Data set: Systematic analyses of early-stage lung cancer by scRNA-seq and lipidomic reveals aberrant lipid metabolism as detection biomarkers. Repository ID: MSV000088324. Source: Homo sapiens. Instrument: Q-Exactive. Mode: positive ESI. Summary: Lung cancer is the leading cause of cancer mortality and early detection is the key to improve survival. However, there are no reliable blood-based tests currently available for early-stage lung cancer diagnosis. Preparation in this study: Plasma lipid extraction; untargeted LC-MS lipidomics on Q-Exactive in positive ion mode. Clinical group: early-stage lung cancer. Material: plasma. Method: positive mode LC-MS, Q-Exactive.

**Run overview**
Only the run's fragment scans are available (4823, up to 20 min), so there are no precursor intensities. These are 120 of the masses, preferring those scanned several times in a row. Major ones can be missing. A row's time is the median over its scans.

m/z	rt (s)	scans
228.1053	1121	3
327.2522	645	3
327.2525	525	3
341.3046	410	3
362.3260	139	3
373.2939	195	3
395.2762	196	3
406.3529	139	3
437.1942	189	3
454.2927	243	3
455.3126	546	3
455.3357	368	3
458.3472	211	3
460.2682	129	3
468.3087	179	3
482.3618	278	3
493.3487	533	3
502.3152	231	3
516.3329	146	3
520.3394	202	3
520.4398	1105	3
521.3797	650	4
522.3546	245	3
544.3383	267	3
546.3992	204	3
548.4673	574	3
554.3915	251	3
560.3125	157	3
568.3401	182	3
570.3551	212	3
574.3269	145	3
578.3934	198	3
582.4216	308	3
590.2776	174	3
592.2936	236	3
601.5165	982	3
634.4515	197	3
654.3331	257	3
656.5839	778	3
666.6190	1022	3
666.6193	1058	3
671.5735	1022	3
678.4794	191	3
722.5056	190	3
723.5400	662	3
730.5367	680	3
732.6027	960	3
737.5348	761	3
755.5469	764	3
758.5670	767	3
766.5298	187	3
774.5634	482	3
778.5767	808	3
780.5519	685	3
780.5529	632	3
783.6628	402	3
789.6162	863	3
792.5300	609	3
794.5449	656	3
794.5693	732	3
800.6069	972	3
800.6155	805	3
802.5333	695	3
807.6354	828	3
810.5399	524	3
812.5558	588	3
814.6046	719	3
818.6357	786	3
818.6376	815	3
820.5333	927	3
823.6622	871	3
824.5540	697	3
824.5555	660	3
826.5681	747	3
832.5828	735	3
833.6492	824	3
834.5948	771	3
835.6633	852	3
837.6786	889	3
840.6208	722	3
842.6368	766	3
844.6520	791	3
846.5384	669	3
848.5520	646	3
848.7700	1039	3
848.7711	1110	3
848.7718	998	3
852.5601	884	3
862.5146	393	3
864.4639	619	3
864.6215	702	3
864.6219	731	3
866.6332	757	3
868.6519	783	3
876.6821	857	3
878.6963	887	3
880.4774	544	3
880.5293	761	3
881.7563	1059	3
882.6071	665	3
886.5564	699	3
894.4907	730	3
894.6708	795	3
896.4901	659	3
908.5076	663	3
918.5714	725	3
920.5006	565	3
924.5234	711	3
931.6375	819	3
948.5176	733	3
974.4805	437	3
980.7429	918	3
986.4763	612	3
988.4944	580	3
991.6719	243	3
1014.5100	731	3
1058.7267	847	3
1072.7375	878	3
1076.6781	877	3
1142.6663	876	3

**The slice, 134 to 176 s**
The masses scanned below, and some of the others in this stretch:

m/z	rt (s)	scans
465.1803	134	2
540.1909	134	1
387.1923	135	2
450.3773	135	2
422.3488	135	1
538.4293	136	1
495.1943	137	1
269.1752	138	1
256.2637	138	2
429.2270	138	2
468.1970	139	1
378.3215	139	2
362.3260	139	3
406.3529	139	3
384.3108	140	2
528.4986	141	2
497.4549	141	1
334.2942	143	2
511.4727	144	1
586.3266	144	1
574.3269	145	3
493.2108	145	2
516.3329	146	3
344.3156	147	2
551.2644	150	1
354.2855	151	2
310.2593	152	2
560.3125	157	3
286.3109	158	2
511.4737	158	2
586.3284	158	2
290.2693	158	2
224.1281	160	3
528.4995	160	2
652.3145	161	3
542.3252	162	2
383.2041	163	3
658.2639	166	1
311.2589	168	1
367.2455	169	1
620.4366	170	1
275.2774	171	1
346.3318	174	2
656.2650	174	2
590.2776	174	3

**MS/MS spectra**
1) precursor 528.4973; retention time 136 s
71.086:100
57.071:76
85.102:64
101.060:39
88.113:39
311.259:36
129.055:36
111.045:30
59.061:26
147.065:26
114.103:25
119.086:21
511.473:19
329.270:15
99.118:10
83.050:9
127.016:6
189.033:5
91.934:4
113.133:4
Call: The ion is C32H66NO4+. Confidence 0.95. Class: Fatty Acyls.
Peaks:
  511.473 C32H63O4+
  329.270 C19H37O4+
  147.065 C6H11O4+
  129.055 C6H9O3+
  119.086 C9H11+
  113.133 C8H17+
  111.045 C6H7O2+
  101.060 C5H9O2+
  99.118 C7H15+
  85.102 C6H13+
  83.050 C5H7O+
  71.086 C5H11+
  57.071 C4H9+

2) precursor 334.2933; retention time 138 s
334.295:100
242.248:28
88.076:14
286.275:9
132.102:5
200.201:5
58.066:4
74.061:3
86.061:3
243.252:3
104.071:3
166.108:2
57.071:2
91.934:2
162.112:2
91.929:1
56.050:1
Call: Likely formula C18H39NO4 ([M+H]+, ion C18H40NO4+). Confidence 0.92. Class: Organonitrogen compounds.
Ranked candidates for C18H39NO4 [M+H]+:
  CCCCCCCCCCCC[N+]([O-])(CCO)CCOCCO (in silico) (12%)
  3-[2,3-dihydroxypropyl(dodecyl)amino]propane-1,2-diol, CCCCCCCCCCCCN(CC(O)CO)CC(O)CO (11%)
  none of these (77%)
Peaks:
  334.295 C18H40NO4+ precursor
  286.275 C17H36NO2+
  242.248 C15H32NO+
  200.201 C12H26NO+
  166.108 C6H16NO4+
  162.112 C7H16NO3+
  132.102 C6H14NO2+
  104.071 C4H10NO2+
  88.076 C4H10NO+
  86.061 C4H8NO+
  74.061 C3H8NO+
  58.066 C3H8N+
  57.071 C4H9+
  56.050 C3H6N+

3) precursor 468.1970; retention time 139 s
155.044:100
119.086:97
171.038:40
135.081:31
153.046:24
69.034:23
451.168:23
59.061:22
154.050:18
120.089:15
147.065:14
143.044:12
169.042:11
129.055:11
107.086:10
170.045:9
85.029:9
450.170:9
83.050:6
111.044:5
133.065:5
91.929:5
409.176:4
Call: Fragments with one fitting formula: 85.029 C4H5O2+, 59.061 C2H7N2+. Formula: undetermined. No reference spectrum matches.

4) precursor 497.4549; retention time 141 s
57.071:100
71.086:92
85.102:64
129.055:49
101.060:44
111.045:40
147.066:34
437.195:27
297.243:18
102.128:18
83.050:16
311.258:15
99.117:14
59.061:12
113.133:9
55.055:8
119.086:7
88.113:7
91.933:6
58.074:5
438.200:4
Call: The ion is C31H61O4+. Confidence 0.99. Class: Fatty Acyls.
Peaks:
  311.258 C19H35O3+
  297.243 C18H33O3+
  147.066 C6H11O4+
  129.055 C6H9O3+
  119.086 C9H11+
  113.133 C8H17+
  111.045 C6H7O2+
  101.060 C5H9O2+
  99.117 C7H15+
  85.102 C6H13+
  83.050 C5H7O+
  71.086 C5H11+
  57.071 C4H9+
  55.055 C4H7+

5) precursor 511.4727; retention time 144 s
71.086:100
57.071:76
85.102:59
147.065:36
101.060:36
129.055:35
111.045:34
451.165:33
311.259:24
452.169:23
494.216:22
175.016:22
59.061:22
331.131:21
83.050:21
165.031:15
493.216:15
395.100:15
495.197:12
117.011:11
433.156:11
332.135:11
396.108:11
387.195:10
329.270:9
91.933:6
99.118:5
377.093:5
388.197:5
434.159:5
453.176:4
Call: The ion is C32H63O4+. Confidence 0.98.
Peaks:
  329.270 C19H37O4+
  311.259 C19H35O3+
  147.065 C6H11O4+
  129.055 C6H9O3+
  111.045 C6H7O2+
  101.060 C5H9O2+
  99.118 C7H15+
  85.102 C6H13+
  83.050 C5H7O+
  71.086 C5H11+
  57.071 C4H9+

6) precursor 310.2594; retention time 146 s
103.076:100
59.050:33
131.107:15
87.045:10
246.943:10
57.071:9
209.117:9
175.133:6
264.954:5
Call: Likely formula C15H32O5 ([M+NH4]+, ion C15H36NO5+). Confidence 0.97. Class: Organooxygen compounds.
Ranked candidates for C15H32O5 [M+NH4]+:
  CCCCOCCOCCOCOCCOCCCC (in silico) (19%)
  none of these (81%)
Peaks:
  131.107 C7H15O2+
  103.076 C5H11O2+
  87.045 C4H7O2+
  59.050 C3H7O+
  57.071 C4H9+

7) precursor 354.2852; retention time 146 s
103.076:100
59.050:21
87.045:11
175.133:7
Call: Likely formula C17H36O6 ([M+NH4]+, ion C17H40NO6+). Confidence 0.95. Class: Organooxygen compounds.
Ranked candidates for C17H36O6 [M+NH4]+:
  CCCCOCCOCCOCOCCOCCOCCCC (42%)
  none of these (58%)
Peaks:
  175.133 C9H19O3+
  103.076 C5H11O2+
  87.045 C4H7O2+
  59.050 C3H7O+

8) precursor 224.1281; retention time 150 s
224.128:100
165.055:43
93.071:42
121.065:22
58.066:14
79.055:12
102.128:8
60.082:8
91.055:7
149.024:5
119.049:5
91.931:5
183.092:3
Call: The ion is C12H18NO3+. Confidence 1.00.
Ranked candidates for C12H18NO3 [M]+:
  tyrosine betaine, C[N+](C)(C)C(Cc1ccc(O)cc1)C(=O)O (10%)
  C[N+](C)(C)CC(OC(=O)O)c1ccccc1 (in silico) (5%)
  none of these (85%)
Peaks:
  224.128 C12H18NO3+ precursor
  165.055 C9H9O3+
  121.065 C8H9O+
  119.049 C8H7O+
  93.071 C7H9+
  91.055 C7H7+
  79.055 C6H7+
  60.082 C3H10N+
  58.066 C3H8N+

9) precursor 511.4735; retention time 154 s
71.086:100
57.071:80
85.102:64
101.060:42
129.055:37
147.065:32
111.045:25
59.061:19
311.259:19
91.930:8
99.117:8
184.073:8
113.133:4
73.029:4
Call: The ion is C32H63O4+. Confidence 0.99.
Peaks:
  311.259 C19H35O3+
  147.065 C6H11O4+
  129.055 C6H9O3+
  113.133 C8H17+
  111.045 C6H7O2+
  101.060 C5H9O2+
  99.117 C7H15+
  85.102 C6H13+
  73.029 C3H5O2+
  71.086 C5H11+
  57.071 C4H9+

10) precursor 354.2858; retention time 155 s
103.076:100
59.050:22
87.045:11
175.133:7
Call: Likely formula C17H36O6 ([M+NH4]+, ion C17H40NO6+). Confidence 0.95. Class: Organooxygen compounds.
Ranked candidates for C17H36O6 [M+NH4]+:
  CCCCOCCOCCOCOCCOCCOCCCC (42%)
  none of these (58%)
Peaks:
  175.133 C9H19O3+
  103.076 C5H11O2+
  87.045 C4H7O2+
  59.050 C3H7O+

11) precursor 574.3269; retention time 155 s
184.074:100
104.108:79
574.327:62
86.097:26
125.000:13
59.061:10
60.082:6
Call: The ion is C26H54ClNO8P+. Confidence 0.90. Class: Glycerophospholipids.
Ranked candidates for C26H54ClNO8P [M]+:
  CCCCCCCCC(O)C(Cl)CCCCCCCC(=O)OC(CO)CO[P+]([O-])(O)OCC[N+](C)(C)C (14%)
  none of these (86%)
Peaks:
  574.327 C26H54ClNO8P+ precursor
  104.108 C5H14NO+
  86.097 C5H12N+
  60.082 C3H10N+

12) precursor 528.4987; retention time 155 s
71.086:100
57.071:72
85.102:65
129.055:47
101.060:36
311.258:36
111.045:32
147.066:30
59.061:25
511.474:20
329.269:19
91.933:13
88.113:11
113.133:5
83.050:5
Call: Likely formula C32H62O4 ([M+NH4]+, ion C32H66NO4+). Confidence 0.99. Class: Fatty Acyls.
Ranked candidates for C32H62O4 [M+NH4]+:
  bis(11-methyldodecyl) hexanedioate, CC(C)CCCCCCCCCCOC(=O)CCCCC(=O)OCCCCCCCCCCC(C)C (23%)
  ditridecyl hexanedioate, CCCCCCCCCCCCCOC(=O)CCCCC(=O)OCCCCCCCCCCCCC (6%)
  bis(3-butylnonyl) hexanedioate, CCCCCCC(CCCC)CCOC(=O)CCCCC(=O)OCCC(CCCC)CCCCCC (5%)
  none of these (66%)
Peaks:
  511.474 C32H63O4+
  329.269 C19H37O4+
  147.066 C6H11O4+
  129.055 C6H9O3+
  113.133 C8H17+
  111.045 C6H7O2+
  101.060 C5H9O2+
  85.102 C6H13+
  83.050 C5H7O+
  71.086 C5H11+
  57.071 C4H9+

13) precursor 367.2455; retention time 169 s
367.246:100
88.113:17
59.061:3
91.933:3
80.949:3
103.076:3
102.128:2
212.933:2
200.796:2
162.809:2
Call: The ion is C19H36NaO5+. Another ion of the same compound would help confirm this.

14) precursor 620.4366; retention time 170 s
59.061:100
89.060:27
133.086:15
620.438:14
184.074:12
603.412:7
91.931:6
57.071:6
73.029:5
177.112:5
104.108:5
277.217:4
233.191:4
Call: The ion is C32H62NO10+. Some main peaks are unassigned, so the spectrum may be mixed.

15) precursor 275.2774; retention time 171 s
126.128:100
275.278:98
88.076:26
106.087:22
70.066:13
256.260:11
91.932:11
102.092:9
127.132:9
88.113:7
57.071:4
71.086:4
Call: [M+H]+ of C16H35NO2; probably Lauryldiethanolamine, CCCCCCCCCCCCN(CCO)CCO or a near isomer. The selected precursor is its M+1 isotope peak. Confidence 0.71.

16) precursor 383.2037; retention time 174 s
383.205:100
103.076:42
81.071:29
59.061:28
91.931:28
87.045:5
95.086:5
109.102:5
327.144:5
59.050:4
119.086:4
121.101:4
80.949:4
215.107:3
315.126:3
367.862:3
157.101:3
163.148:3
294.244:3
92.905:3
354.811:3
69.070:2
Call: [M+Na]+ of C18H32O7; best candidate, uncertain: Tributyl citrate, CCCCOC(=O)CC(O)(CC(=O)OCCCC)C(=O)OCCCC. The call may need more than this one scan. Confidence 0.55.
Ranked candidates for C18H32O7 [M+Na]+:
  Tributyl citrate, CCCCOC(=O)CC(O)(CC(=O)OCCCC)C(=O)OCCCC (55%)
  none of these (45%)
Peaks:
  383.205 C18H32NaO7+ precursor
  327.144 C14H24NaO7+
  121.101 C9H13+
  119.086 C9H11+
  109.102 C8H13+
  103.076 C5H11O2+
  95.086 C7H11+
  87.045 C4H7O2+
  81.071 C6H9+
  69.070 C5H9+
  59.050 C3H7O+

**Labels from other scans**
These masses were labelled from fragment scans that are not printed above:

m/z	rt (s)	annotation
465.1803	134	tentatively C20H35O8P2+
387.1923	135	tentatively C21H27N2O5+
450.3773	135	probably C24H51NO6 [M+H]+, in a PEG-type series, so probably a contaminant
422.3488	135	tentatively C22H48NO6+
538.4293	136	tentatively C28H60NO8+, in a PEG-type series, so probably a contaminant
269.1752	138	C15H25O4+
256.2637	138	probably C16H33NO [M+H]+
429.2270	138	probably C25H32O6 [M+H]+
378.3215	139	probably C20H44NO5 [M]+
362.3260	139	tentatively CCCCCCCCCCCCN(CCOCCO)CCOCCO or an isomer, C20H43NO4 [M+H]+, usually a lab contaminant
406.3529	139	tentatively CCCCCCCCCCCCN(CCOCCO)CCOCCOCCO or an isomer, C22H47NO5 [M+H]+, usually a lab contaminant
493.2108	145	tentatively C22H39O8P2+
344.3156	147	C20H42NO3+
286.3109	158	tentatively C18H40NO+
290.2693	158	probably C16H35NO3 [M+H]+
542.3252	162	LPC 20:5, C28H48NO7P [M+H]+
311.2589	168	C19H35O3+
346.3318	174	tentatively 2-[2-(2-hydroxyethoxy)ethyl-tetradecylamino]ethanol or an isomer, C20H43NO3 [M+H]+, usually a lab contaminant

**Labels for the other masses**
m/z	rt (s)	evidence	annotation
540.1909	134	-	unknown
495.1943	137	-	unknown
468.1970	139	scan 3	unknown
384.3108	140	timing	probably [M+Na]+ of the molecule that gives 362.3260 (tentatively CCCCCCCCCCCCN(CCOCCO)CCOCCO or an isomer), usually a lab contaminant
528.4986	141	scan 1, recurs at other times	C32H66NO4+ (perhaps background, or a peak's tail)
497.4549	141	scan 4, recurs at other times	C31H61O4+ (perhaps background, or a peak's tail)
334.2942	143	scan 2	probably C18H39NO4 [M+H]+
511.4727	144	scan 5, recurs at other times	C32H63O4+ (perhaps background, or a peak's tail)
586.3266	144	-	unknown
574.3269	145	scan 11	C26H54ClNO8P+
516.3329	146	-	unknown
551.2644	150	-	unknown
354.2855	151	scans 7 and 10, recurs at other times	probably C17H36O6 [M+NH4]+ (perhaps background, or a peak's tail)
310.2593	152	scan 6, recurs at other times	probably C15H32O5 [M+NH4]+ (perhaps background, or a peak's tail)
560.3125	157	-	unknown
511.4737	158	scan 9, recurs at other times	C32H63O4+ (perhaps background, or a peak's tail)
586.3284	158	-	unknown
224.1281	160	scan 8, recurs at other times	C12H18NO3+ (perhaps background, or a peak's tail)
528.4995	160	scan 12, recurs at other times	probably C32H62O4 [M+NH4]+ (perhaps background, or a peak's tail)
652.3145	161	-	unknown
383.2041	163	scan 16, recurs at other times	tentatively Tributyl citrate, C18H32O7 [M+Na]+, usually a lab contaminant (perhaps background, or a peak's tail)
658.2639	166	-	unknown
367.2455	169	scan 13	probably C19H36NaO5+
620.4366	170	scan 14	probably C32H62NO10+ (the spectrum may be mixed)
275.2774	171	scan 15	perhaps an isotope peak of C16H36NO2+
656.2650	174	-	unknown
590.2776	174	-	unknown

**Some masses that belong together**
- At 139 s, 2 masses probably come from one molecule, tentatively CCCCCCCCCCCCN(CCOCCO)CCOCCO or an isomer (C20H43NO4), usually a lab contaminant: 362.3260 [M+H]+ and 384.3108 [M+Na]+.